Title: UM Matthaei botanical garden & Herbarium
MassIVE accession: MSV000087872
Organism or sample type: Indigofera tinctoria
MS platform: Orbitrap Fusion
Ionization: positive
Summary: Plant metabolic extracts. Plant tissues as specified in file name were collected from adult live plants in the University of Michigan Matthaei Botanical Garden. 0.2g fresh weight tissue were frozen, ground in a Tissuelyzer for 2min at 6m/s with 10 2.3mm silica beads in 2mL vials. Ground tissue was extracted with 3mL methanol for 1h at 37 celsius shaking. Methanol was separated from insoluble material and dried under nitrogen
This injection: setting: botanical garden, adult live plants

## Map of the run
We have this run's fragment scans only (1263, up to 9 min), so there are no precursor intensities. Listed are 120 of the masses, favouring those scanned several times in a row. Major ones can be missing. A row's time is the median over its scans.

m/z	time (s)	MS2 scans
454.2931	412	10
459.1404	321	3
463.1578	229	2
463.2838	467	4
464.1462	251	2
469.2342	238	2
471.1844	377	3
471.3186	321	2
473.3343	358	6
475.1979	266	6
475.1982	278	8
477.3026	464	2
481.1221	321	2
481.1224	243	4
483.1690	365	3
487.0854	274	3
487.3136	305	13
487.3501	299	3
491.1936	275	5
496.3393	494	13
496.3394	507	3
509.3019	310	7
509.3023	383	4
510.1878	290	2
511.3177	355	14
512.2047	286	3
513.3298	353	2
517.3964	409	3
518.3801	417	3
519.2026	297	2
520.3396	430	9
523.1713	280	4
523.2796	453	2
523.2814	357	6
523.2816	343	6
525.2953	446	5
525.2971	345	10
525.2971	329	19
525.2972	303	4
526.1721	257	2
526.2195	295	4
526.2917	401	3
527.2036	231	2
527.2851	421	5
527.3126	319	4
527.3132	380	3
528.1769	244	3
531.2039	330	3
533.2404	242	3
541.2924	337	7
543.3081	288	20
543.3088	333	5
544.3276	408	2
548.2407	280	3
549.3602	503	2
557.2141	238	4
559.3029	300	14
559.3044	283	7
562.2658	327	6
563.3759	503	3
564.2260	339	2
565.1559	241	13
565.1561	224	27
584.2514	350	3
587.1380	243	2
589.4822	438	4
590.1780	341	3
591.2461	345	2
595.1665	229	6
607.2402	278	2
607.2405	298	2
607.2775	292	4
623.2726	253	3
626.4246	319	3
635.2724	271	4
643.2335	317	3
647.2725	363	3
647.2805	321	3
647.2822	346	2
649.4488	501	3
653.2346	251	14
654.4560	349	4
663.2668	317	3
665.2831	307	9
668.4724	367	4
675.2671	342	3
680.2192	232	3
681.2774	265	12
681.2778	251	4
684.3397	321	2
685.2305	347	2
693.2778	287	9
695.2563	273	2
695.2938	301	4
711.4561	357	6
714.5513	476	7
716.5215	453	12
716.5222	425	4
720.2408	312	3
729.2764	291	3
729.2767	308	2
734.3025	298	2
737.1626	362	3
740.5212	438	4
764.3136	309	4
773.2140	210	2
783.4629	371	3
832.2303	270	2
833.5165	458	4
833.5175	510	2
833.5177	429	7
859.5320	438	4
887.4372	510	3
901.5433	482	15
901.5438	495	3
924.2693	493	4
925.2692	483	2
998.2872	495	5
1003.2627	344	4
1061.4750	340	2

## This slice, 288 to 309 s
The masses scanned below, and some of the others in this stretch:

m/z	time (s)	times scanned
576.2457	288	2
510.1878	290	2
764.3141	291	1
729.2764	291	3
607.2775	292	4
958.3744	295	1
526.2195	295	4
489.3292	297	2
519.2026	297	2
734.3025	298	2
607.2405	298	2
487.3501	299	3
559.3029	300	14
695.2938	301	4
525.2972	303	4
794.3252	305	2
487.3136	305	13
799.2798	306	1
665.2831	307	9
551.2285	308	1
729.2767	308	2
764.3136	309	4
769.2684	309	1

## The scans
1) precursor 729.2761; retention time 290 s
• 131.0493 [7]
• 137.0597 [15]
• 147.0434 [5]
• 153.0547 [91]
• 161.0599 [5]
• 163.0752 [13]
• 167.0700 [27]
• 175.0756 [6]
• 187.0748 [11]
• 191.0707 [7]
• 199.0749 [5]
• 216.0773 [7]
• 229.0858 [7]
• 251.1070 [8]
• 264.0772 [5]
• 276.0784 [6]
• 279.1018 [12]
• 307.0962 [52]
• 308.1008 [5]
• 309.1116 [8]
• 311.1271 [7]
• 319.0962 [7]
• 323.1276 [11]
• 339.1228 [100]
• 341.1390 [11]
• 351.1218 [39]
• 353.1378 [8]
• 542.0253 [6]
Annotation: The ion is C37H45O15+. Confidence 0.92.
Peak assignments: m/z 131.0493 C9H7O+; m/z 137.0597 C8H9O2+; m/z 147.0434 C9H7O2+; m/z 153.0547 C8H9O3+; m/z 161.0599 C10H9O2+; m/z 163.0752 C10H11O2+; m/z 167.0700 C9H11O3+; m/z 175.0756 C11H11O2+; m/z 187.0748 C12H11O2+; m/z 191.0707 C11H11O3+; m/z 199.0749 C13H11O2+; m/z 229.0858 C14H13O3+; m/z 251.1070 C17H15O2+; m/z 279.1018 C18H15O3+; m/z 307.0962 C19H15O4+; m/z 309.1116 C19H17O4+; m/z 311.1271 C19H19O4+; m/z 319.0962 C20H15O4+; m/z 323.1276 C20H19O4+; m/z 339.1228 C20H19O5+; m/z 341.1390 C20H21O5+; m/z 351.1218 C21H19O5+; m/z 353.1378 C21H21O5+

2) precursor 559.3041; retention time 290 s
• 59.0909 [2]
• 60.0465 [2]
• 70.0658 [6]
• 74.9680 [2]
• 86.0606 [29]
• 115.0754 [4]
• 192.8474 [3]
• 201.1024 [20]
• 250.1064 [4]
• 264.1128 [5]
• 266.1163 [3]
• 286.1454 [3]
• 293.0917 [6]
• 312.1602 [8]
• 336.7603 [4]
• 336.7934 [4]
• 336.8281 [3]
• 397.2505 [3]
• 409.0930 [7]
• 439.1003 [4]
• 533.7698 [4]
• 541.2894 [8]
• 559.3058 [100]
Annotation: Neutral losses: C6H10O5 to 397.2505. Small ions: 115.0754 C6H11O2+, 86.0606 C4H8NO+, 70.0658 C4H8N+.

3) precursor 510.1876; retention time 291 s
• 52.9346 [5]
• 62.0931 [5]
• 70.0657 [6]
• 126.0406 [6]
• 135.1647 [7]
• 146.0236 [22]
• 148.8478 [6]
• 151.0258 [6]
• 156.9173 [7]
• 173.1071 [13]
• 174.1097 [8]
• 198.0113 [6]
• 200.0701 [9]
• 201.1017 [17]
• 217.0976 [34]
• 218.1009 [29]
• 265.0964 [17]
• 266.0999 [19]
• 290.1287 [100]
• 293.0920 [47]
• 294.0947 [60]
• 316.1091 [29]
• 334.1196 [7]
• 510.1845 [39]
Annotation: Small ions: 173.1071 C11H13N2+, 70.0657 C4H8N+.

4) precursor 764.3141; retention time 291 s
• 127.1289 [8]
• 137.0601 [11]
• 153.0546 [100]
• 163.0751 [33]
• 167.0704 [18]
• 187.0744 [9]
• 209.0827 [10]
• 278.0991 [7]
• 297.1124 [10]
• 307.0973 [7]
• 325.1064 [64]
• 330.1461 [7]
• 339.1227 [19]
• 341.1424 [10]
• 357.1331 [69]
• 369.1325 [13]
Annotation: Likely formula C37H46O16 ([M+NH4]+, ion C37H50NO16+). Confidence 0.95.
Peak assignments: m/z 137.0601 C8H9O2+; m/z 153.0546 C8H9O3+; m/z 163.0751 C10H11O2+; m/z 167.0704 C9H11O3+; m/z 209.0827 C14H11NO+•; m/z 297.1124 C18H17O4+; m/z 307.0973 C19H15O4+; m/z 325.1064 C19H17O5+; m/z 339.1227 C20H19O5+; m/z 357.1331 C20H21O6+; m/z 369.1325 C21H21O6+
Structure candidates for C37H46O16 [M+NH4]+, most likely first: COc1cc(C(O)C(CO)Oc2c(OC)cc(C3Oc4c(OC)cc(C=CCO)cc4C3COC3OC(CO)C(O)C(O)C3O)cc2OC)ccc1O, p=0.12; COc1cc(C(O)C(CO)Oc2c(OC)cc(C3Oc4c(OC)cc(C=CCO)cc4C3CO)cc2OC)ccc1OC1OC(CO)C(O)C(O)C1O (in silico), p=0.03; not listed, p=0.85

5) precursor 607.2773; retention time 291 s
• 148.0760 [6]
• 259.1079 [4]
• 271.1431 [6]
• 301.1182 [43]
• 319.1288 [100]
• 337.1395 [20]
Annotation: Best ion formula, uncertain: C32H39N4O8+. Confidence 0.66.
Peak assignments: m/z 148.0760 C9H10NO+; m/z 271.1431 C16H19N2O2+; m/z 301.1182 C16H17N2O4+; m/z 319.1288 C16H19N2O5+; m/z 337.1395 C16H21N2O6+

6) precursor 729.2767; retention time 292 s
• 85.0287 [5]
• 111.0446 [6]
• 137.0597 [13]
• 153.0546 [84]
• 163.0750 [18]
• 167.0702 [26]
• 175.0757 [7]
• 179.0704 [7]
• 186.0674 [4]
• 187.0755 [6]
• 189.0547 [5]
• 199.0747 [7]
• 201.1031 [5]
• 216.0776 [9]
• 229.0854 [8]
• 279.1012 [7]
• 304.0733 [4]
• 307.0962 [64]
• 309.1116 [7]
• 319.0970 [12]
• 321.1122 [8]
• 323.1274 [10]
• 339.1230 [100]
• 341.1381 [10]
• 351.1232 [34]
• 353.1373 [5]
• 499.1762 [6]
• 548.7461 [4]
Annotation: Comes out with scan 4, and together they fit one molecule, C37H46O16, as [M+NH4]+ there and [M+H-H2O]+ here. So this ion is probably C37H45O15+.
Peak assignments: m/z 85.0287 C4H5O2+; m/z 111.0446 C6H7O2+; m/z 137.0597 C8H9O2+; m/z 153.0546 C8H9O3+; m/z 163.0750 C10H11O2+; m/z 167.0702 C9H11O3+; m/z 175.0757 C11H11O2+; m/z 179.0704 C10H11O3+; m/z 187.0755 C12H11O2+; m/z 189.0547 C11H9O3+; m/z 199.0747 C13H11O2+; m/z 229.0854 C14H13O3+; m/z 279.1012 C18H15O3+; m/z 307.0962 C19H15O4+; m/z 309.1116 C19H17O4+; m/z 319.0970 C20H15O4+; m/z 321.1122 C20H17O4+; m/z 323.1274 C20H19O4+; m/z 339.1230 C20H19O5+; m/z 341.1381 C20H21O5+; m/z 351.1232 C21H19O5+; m/z 353.1373 C21H21O5+

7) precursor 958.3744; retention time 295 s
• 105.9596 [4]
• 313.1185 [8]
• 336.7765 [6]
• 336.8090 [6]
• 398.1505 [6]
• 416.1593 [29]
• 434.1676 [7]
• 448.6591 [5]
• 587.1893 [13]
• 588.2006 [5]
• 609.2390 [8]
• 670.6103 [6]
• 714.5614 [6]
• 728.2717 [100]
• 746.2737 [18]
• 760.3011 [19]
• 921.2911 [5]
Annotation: Likely formula C24H26N2O8 ([2M+NH4]+, ion C48H56N5O16+). This ion alone may not settle the call. Confidence 0.72.
Peak assignments: m/z 313.1185 C17H17N2O4+; m/z 416.1593 C24H22N3O4+; m/z 728.2717 C40H42NO12+

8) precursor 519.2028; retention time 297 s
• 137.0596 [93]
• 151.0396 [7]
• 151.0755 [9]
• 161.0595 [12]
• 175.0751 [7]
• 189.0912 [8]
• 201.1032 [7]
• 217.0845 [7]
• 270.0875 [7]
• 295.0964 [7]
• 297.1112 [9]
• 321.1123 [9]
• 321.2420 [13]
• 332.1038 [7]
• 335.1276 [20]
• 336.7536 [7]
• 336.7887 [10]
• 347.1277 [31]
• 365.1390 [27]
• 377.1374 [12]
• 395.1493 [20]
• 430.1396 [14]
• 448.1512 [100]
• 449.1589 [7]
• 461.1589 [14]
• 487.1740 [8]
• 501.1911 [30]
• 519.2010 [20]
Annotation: The ion is C30H31O8+. Confidence 0.95.
Peak assignments: m/z 137.0596 C8H9O2+; m/z 151.0396 C8H7O3+; m/z 151.0755 C9H11O2+; m/z 161.0595 C10H9O2+; m/z 175.0751 C11H11O2+; m/z 189.0912 C12H13O2+; m/z 295.0964 C18H15O4+; m/z 297.1112 C18H17O4+; m/z 321.1123 C20H17O4+; m/z 335.1276 C21H19O4+; m/z 347.1277 C22H19O4+; m/z 365.1390 C22H21O5+; m/z 377.1374 C23H21O5+; m/z 395.1493 C23H23O6+; m/z 430.1396 C26H22O6+•; m/z 448.1512 C26H24O7+•; m/z 449.1589 C26H25O7+; m/z 461.1589 C27H25O7+; m/z 487.1740 C29H27O7+; m/z 501.1911 C30H29O7+; m/z 519.2010 precursor

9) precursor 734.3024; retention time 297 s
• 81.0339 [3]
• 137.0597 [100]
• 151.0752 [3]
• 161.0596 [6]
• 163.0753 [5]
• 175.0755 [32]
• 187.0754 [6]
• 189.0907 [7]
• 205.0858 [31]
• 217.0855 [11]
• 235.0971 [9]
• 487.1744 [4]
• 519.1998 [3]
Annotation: Likely formula C36H44O15 ([M+NH4]+, ion C36H48NO15+). Confidence 0.99.
Peak assignments: m/z 137.0597 C8H9O2+; m/z 161.0596 C10H9O2+; m/z 163.0753 C10H11O2+; m/z 175.0755 C11H11O2+; m/z 187.0754 C12H11O2+; m/z 189.0907 C12H13O2+; m/z 205.0858 C12H13O3+; m/z 217.0855 C13H13O3+; m/z 235.0971 C13H15O4+

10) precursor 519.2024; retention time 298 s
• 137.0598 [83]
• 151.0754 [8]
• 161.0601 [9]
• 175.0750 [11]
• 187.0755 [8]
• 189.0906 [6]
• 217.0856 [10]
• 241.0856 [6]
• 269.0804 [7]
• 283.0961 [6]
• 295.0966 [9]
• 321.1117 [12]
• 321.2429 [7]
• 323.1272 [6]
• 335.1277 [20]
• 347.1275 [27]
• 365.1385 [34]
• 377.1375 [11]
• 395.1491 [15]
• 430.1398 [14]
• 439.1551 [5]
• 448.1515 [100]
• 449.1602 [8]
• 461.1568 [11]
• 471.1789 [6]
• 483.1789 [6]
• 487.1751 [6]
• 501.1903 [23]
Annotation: The ion is C30H31O8+. Confidence 0.95.
Peak assignments: m/z 137.0598 C8H9O2+; m/z 151.0754 C9H11O2+; m/z 161.0601 C10H9O2+; m/z 175.0750 C11H11O2+; m/z 187.0755 C12H11O2+; m/z 189.0906 C12H13O2+; m/z 217.0856 C13H13O3+; m/z 241.0856 C15H13O3+; m/z 269.0804 C16H13O4+; m/z 283.0961 C17H15O4+; m/z 295.0966 C18H15O4+; m/z 321.1117 C20H17O4+; m/z 323.1272 C20H19O4+; m/z 335.1277 C21H19O4+; m/z 347.1275 C22H19O4+; m/z 365.1385 C22H21O5+; m/z 377.1375 C23H21O5+; m/z 395.1491 C23H23O6+; m/z 430.1398 C26H22O6+•; m/z 439.1551 C28H23O5+; m/z 448.1515 C26H24O7+•; m/z 449.1602 C26H25O7+; m/z 471.1789 C29H27O6+; m/z 483.1789 C30H27O6+; m/z 487.1751 C29H27O7+; m/z 501.1903 C30H29O7+

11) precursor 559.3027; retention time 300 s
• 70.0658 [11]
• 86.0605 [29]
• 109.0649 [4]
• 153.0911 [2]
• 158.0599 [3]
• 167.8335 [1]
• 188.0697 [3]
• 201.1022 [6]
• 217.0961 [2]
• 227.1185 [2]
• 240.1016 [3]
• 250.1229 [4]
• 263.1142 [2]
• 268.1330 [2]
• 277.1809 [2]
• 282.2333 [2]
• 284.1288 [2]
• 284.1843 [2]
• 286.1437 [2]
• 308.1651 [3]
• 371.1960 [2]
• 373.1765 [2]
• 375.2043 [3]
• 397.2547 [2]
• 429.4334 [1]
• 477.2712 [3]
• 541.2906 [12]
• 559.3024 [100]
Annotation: Small ions: 109.0649 C7H9O+, 86.0605 C4H8NO+, 70.0658 C4H8N+.

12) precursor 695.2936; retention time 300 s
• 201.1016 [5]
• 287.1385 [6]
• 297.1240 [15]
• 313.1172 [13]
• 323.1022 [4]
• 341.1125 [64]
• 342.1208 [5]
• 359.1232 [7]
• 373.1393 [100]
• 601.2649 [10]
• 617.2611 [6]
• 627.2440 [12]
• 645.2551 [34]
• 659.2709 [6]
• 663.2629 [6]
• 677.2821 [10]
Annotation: Likely formula C35H42N4O11 ([M+H]+, ion C35H43N4O11+). Confidence 0.96. Likely class: Tetrapyrroles and derivatives.
Peak assignments: m/z 201.1016 C12H13N2O+; m/z 287.1385 C16H19N2O3+; m/z 297.1240 C17H17N2O3+; m/z 313.1172 C17H17N2O4+; m/z 341.1125 C18H17N2O5+; m/z 359.1232 C18H19N2O6+; m/z 373.1393 C19H21N2O6+; m/z 617.2611 C33H37N4O8+; m/z 627.2440 C34H35N4O8+; m/z 645.2551 C34H37N4O9+; m/z 659.2709 C35H39N4O9+; m/z 677.2821 C35H41N4O10+
Structure candidates for C35H42N4O11 [M+H]+, most likely first: COC(=O)C1C(=O)c2c([nH]c(Cc3[nH]c(C(=O)O)c(C)c3CCO)c2C)C1c1[nH]c(CC2NC(=O)C(C(O)CO)=C2C)c(C)c1CCC(=O)O (in silico), p=0.07; COC(=O)C1(O)C(=O)c2c([nH]c(Cc3[nH]c(C=O)c(C)c3CCO)c2C)C1c1[nH]c(CC2NC(=O)C(C(O)CO)=C2C)c(C)c1CCC(=O)O (in silico), p=0.04; not listed, p=0.89

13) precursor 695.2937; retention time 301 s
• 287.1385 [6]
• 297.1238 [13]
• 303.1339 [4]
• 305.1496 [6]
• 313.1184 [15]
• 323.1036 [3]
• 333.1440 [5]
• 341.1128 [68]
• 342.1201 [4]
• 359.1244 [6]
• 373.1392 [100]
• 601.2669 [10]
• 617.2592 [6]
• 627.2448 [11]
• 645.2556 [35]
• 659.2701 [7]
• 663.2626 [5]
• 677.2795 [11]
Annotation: Likely formula C35H42N4O11 ([M+H]+, ion C35H43N4O11+). Confidence 0.95. Likely class: Tetrapyrroles and derivatives.
Peak assignments: m/z 287.1385 C16H19N2O3+; m/z 297.1238 C17H17N2O3+; m/z 303.1339 C16H19N2O4+; m/z 305.1496 C16H21N2O4+; m/z 313.1184 C17H17N2O4+; m/z 333.1440 C17H21N2O5+; m/z 341.1128 C18H17N2O5+; m/z 342.1201 C15H20NO8+; m/z 359.1244 C18H19N2O6+; m/z 373.1392 C19H21N2O6+; m/z 617.2592 C33H37N4O8+; m/z 627.2448 C34H35N4O8+; m/z 645.2556 C34H37N4O9+; m/z 659.2701 C35H39N4O9+; m/z 677.2795 C35H41N4O10+
Structure candidates for C35H42N4O11 [M+H]+, most likely first: COC(=O)C1C(=O)c2c([nH]c(Cc3[nH]c(C(=O)O)c(C)c3CCO)c2C)C1c1[nH]c(CC2NC(=O)C(C(O)CO)=C2C)c(C)c1CCC(=O)O (in silico), p=0.07; COC(=O)C1(O)C(=O)c2c([nH]c(Cc3[nH]c(C=O)c(C)c3CCO)c2C)C1c1[nH]c(CC2NC(=O)C(C(O)CO)=C2C)c(C)c1CCC(=O)O (in silico), p=0.04; not listed, p=0.89

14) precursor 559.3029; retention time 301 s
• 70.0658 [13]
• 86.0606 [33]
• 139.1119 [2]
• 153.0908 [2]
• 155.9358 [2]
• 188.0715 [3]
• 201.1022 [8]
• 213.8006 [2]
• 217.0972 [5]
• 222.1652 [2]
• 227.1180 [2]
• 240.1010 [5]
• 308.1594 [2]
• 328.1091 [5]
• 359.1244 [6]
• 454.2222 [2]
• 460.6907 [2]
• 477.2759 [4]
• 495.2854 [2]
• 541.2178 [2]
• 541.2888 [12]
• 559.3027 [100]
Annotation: Candidate ion formulas, none certain: C30H43N2O8+ 0.23. Small ions: 139.1119 C9H15O+, 86.0606 C4H8NO+, 70.0658 C4H8N+.

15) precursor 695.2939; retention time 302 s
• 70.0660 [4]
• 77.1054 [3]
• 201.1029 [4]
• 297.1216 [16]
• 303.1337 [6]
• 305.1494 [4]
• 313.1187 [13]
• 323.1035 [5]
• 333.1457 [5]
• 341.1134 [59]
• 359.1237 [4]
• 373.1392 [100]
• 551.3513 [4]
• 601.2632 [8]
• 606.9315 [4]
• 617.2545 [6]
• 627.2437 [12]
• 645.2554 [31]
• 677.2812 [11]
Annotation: Likely formula C35H42N4O11 ([M+H]+, ion C35H43N4O11+). Confidence 0.96. Likely class: Tetrapyrroles and derivatives.
Peak assignments: m/z 297.1216 C14H19NO6+•; m/z 303.1337 C16H19N2O4+; m/z 305.1494 C16H21N2O4+; m/z 313.1187 C17H17N2O4+; m/z 333.1457 C17H21N2O5+; m/z 341.1134 C18H17N2O5+; m/z 359.1237 C18H19N2O6+; m/z 373.1392 C19H21N2O6+; m/z 627.2437 C34H35N4O8+; m/z 645.2554 C34H37N4O9+; m/z 677.2812 C35H41N4O10+
Structure candidates for C35H42N4O11 [M+H]+, most likely first: COC(=O)C1C(=O)c2c([nH]c(Cc3[nH]c(C(=O)O)c(C)c3CCO)c2C)C1c1[nH]c(CC2NC(=O)C(C(O)CO)=C2C)c(C)c1CCC(=O)O (in silico), p=0.07; COC(=O)C1(O)C(=O)c2c([nH]c(Cc3[nH]c(C=O)c(C)c3CCO)c2C)C1c1[nH]c(CC2NC(=O)C(C(O)CO)=C2C)c(C)c1CCC(=O)O (in silico), p=0.04; not listed, p=0.89

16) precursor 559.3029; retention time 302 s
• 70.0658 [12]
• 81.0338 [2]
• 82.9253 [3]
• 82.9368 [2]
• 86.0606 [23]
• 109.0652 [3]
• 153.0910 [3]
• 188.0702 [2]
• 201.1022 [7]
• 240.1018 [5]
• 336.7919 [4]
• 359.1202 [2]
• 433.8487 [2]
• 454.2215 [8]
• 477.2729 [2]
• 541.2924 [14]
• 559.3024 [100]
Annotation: Candidate ion formulas, none certain: C30H43N2O8+ 0.28. Neutral losses: H2O to 541.2924. Small ions: 109.0652 C7H9O+, 86.0606 C4H8NO+, 81.0338 C5H5O+, 70.0658 C4H8N+.

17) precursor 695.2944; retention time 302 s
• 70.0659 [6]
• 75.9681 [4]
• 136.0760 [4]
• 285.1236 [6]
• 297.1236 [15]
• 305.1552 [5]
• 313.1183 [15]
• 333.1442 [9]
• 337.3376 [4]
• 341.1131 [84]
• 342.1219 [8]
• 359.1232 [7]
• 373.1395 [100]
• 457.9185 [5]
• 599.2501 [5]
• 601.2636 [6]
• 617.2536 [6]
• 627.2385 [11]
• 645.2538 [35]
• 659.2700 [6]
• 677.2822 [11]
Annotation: Likely formula C35H42N4O11 ([M+H]+, ion C35H43N4O11+). Confidence 0.96. Likely class: Tetrapyrroles and derivatives.
Peak assignments: m/z 70.0659 C4H8N+; m/z 136.0760 C8H10NO+; m/z 285.1236 C16H17N2O3+; m/z 297.1236 C17H17N2O3+; m/z 305.1552 C21H21O2+; m/z 313.1183 C17H17N2O4+; m/z 333.1442 C17H21N2O5+; m/z 341.1131 C18H17N2O5+; m/z 359.1232 C18H19N2O6+; m/z 373.1395 C19H21N2O6+; m/z 645.2538 C34H37N4O9+; m/z 659.2700 C35H39N4O9+; m/z 677.2822 C35H41N4O10+
Structure candidates for C35H42N4O11 [M+H]+, most likely first: COC(=O)C1C(=O)c2c([nH]c(Cc3[nH]c(C(=O)O)c(C)c3CCO)c2C)C1c1[nH]c(CC2NC(=O)C(C(O)CO)=C2C)c(C)c1CCC(=O)O (in silico), p=0.07; COC(=O)C1(O)C(=O)c2c([nH]c(Cc3[nH]c(C=O)c(C)c3CCO)c2C)C1c1[nH]c(CC2NC(=O)C(C(O)CO)=C2C)c(C)c1CCC(=O)O (in silico), p=0.04; not listed, p=0.89

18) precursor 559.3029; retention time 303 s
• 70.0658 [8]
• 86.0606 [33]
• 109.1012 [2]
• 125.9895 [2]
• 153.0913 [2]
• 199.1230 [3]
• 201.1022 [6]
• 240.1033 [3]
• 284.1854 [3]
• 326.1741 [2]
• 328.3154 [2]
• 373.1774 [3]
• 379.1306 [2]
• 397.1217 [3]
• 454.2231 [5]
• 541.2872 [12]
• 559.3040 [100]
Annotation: Small ions: 109.1012 C8H13+, 86.0606 C4H8NO+, 70.0658 C4H8N+.

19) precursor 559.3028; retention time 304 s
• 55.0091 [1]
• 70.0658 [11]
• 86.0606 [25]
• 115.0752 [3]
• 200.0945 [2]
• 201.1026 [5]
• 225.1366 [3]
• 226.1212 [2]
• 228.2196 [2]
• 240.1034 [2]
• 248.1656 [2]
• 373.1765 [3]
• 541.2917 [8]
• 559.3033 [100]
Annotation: Candidate ion formulas, none certain: C30H43N2O8+ 0.28. Neutral losses: H2O to 541.2917. Small ions: 86.0606 C4H8NO+, 70.0658 C4H8N+.

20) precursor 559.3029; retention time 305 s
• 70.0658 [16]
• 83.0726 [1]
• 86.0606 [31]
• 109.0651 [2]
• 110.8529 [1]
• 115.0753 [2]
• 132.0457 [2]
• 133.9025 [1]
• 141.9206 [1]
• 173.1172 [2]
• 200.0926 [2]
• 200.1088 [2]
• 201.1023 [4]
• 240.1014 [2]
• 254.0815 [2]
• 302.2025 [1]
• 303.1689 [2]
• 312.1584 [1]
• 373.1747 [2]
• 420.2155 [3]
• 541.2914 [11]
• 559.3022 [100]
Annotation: Candidate ion formulas, none certain: C30H43N2O8+ 0.58. If right, neutral C30H42N2O8, [M+H]+. If C30H43N2O8+: assigned product ions: 541.2914 C30H41N2O7+, 373.1747 C20H25N2O5+, 312.1584 C19H22NO3+, 254.0815 C15H12NO3+, 240.1014 C15H14NO2+, 201.1023 C12H13N2O+, 200.0926 C9H14NO4+, 173.1172 C9H17O3+, 115.0753 C6H11O2+, 109.0651 C7H9O+, 86.0606 C4H8NO+, 70.0658 C4H8N+. Neutral losses: H2O to 541.2914.

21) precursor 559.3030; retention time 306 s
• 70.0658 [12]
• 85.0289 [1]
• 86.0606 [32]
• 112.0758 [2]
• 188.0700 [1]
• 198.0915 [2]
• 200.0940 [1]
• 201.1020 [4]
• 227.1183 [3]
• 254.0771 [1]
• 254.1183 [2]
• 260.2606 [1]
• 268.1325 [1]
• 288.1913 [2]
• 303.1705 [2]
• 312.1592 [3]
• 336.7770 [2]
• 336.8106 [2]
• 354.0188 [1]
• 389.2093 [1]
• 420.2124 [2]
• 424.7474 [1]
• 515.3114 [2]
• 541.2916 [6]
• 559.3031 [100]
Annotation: Neutral losses: H2O to 541.2916. Small ions: 112.0758 C6H10NO+, 86.0606 C4H8NO+, 70.0658 C4H8N+.

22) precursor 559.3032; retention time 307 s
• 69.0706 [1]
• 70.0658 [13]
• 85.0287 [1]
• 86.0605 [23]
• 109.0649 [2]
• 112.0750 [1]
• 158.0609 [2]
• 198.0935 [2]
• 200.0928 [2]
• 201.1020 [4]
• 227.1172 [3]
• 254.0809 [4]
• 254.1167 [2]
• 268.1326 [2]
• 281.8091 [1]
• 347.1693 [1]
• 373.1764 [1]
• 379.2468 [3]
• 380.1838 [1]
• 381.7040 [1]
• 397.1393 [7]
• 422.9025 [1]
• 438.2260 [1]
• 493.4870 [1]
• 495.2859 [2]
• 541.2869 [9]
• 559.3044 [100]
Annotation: Small ions: 109.0649 C7H9O+, 86.0605 C4H8NO+, 85.0287 C4H5O2+, 70.0658 C4H8N+, 69.0706 C5H9+.

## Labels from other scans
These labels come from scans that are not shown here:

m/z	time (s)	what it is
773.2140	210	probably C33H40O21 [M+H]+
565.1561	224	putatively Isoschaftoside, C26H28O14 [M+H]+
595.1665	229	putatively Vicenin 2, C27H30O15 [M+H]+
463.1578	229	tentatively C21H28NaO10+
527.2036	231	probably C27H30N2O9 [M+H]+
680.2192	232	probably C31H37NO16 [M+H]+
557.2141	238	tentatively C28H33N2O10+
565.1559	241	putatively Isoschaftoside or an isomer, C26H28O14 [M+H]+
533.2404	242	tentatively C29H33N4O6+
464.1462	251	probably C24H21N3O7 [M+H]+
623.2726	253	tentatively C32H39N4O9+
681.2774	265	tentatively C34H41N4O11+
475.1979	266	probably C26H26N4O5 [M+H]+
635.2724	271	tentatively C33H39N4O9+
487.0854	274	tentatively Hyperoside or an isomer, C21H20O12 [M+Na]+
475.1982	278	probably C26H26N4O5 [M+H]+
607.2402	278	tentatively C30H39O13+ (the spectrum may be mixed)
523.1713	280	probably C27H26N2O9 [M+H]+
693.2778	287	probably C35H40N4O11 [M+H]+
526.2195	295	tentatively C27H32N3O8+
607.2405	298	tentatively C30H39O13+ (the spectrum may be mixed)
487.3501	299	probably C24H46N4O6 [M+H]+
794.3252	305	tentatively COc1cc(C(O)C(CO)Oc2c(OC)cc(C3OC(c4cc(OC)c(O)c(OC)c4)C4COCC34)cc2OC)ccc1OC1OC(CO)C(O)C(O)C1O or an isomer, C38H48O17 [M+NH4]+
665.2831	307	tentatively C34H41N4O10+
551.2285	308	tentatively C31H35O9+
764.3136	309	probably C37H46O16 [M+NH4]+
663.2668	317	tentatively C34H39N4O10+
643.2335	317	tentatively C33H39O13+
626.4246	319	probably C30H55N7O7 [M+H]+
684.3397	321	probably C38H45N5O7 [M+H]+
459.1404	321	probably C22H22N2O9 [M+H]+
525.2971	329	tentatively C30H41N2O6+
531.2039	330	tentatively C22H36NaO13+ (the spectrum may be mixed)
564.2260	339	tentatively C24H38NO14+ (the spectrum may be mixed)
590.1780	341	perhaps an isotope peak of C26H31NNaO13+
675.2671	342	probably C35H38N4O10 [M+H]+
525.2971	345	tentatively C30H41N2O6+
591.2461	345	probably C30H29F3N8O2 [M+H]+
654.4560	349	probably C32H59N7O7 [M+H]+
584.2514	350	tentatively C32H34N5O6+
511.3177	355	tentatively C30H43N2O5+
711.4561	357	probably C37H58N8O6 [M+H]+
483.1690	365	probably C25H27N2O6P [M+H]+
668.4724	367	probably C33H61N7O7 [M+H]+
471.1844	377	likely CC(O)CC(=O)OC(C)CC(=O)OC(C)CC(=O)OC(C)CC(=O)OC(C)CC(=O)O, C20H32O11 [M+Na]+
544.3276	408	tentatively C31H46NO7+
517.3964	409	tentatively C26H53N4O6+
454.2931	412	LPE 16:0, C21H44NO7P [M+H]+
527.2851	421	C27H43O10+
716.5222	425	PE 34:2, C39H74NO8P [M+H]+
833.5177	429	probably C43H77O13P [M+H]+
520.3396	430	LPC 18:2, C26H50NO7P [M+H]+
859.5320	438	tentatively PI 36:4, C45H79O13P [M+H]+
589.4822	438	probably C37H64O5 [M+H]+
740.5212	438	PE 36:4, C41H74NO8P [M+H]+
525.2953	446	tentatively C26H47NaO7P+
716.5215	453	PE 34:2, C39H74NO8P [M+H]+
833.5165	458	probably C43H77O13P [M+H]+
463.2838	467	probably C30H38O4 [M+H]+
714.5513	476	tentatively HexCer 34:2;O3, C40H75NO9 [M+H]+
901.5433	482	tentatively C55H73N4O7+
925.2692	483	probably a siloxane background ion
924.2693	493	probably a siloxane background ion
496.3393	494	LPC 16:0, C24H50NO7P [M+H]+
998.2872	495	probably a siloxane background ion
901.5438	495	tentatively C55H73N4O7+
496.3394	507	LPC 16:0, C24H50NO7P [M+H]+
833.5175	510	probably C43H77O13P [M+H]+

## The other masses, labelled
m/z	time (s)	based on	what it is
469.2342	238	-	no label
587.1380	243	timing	probably [M+Na]+ of the molecule that gives 565.1559 (putatively Isoschaftoside or an isomer)
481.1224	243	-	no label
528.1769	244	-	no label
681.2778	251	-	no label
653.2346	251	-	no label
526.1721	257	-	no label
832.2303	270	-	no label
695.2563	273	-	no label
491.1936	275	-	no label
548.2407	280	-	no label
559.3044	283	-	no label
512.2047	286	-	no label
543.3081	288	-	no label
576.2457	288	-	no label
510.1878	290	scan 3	no label
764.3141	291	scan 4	probably C37H46O16 [M+NH4]+
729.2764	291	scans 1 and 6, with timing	probably [M+H-H2O]+ of the molecule that gives 764.3141 (C37H46O16)
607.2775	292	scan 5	tentatively C32H39N4O8+
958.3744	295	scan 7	probably C24H26N2O8 [2M+NH4]+
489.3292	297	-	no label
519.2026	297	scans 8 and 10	C30H31O8+
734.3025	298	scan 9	probably C36H44O15 [M+NH4]+
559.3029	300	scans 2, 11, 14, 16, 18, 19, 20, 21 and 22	no label
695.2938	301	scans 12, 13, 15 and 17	probably C35H42N4O11 [M+H]+
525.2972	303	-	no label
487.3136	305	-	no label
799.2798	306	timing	probably [M+Na]+ of the molecule that gives 794.3252 (C38H48O17)
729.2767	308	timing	probably [M+H-H2O]+ of the molecule that gives 764.3136 (C37H46O16)
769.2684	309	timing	probably [M+Na]+ of the molecule that gives 764.3136 (C37H46O16)
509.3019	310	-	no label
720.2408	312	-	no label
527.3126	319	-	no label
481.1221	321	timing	probably [M+Na]+ of the molecule that gives 459.1404 (C22H22N2O9)
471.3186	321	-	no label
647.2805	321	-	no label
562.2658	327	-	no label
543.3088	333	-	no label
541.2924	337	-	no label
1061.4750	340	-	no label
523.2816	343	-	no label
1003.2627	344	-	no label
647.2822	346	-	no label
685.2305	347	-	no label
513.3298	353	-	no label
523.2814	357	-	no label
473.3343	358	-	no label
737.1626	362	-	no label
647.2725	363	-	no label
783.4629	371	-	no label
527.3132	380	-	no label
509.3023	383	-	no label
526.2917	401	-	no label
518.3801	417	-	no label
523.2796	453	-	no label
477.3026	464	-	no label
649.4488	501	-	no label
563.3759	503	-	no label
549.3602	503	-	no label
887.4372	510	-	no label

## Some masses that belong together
- At 241 s, 2 masses probably come from one molecule, putatively Isoschaftoside or an isomer (C26H28O14): 565.1559 [M+H]+ and 587.1380 [M+Na]+.
- At 291 s, 2 masses probably come from one molecule, C37H46O16: 764.3141 [M+NH4]+ and 729.2764 [M+H-H2O]+.
- At 305 s, 2 masses probably come from one molecule, tentatively COc1cc(C(O)C(CO)Oc2c(OC)cc(C3OC(c4cc(OC)c(O)c(OC)c4)C4COCC34)cc2OC)ccc1OC1OC(CO)C(O)C(O)C1O or an isomer (C38H48O17): 794.3252 [M+NH4]+ and 799.2798 [M+Na]+.
- At 309 s, 3 masses probably come from one molecule, C37H46O16: 764.3136 [M+NH4]+, 769.2684 [M+Na]+ and 729.2767 [M+H-H2O]+.
- At 321 s, 2 masses probably come from one molecule, C22H22N2O9: 459.1404 [M+H]+ and 481.1221 [M+Na]+.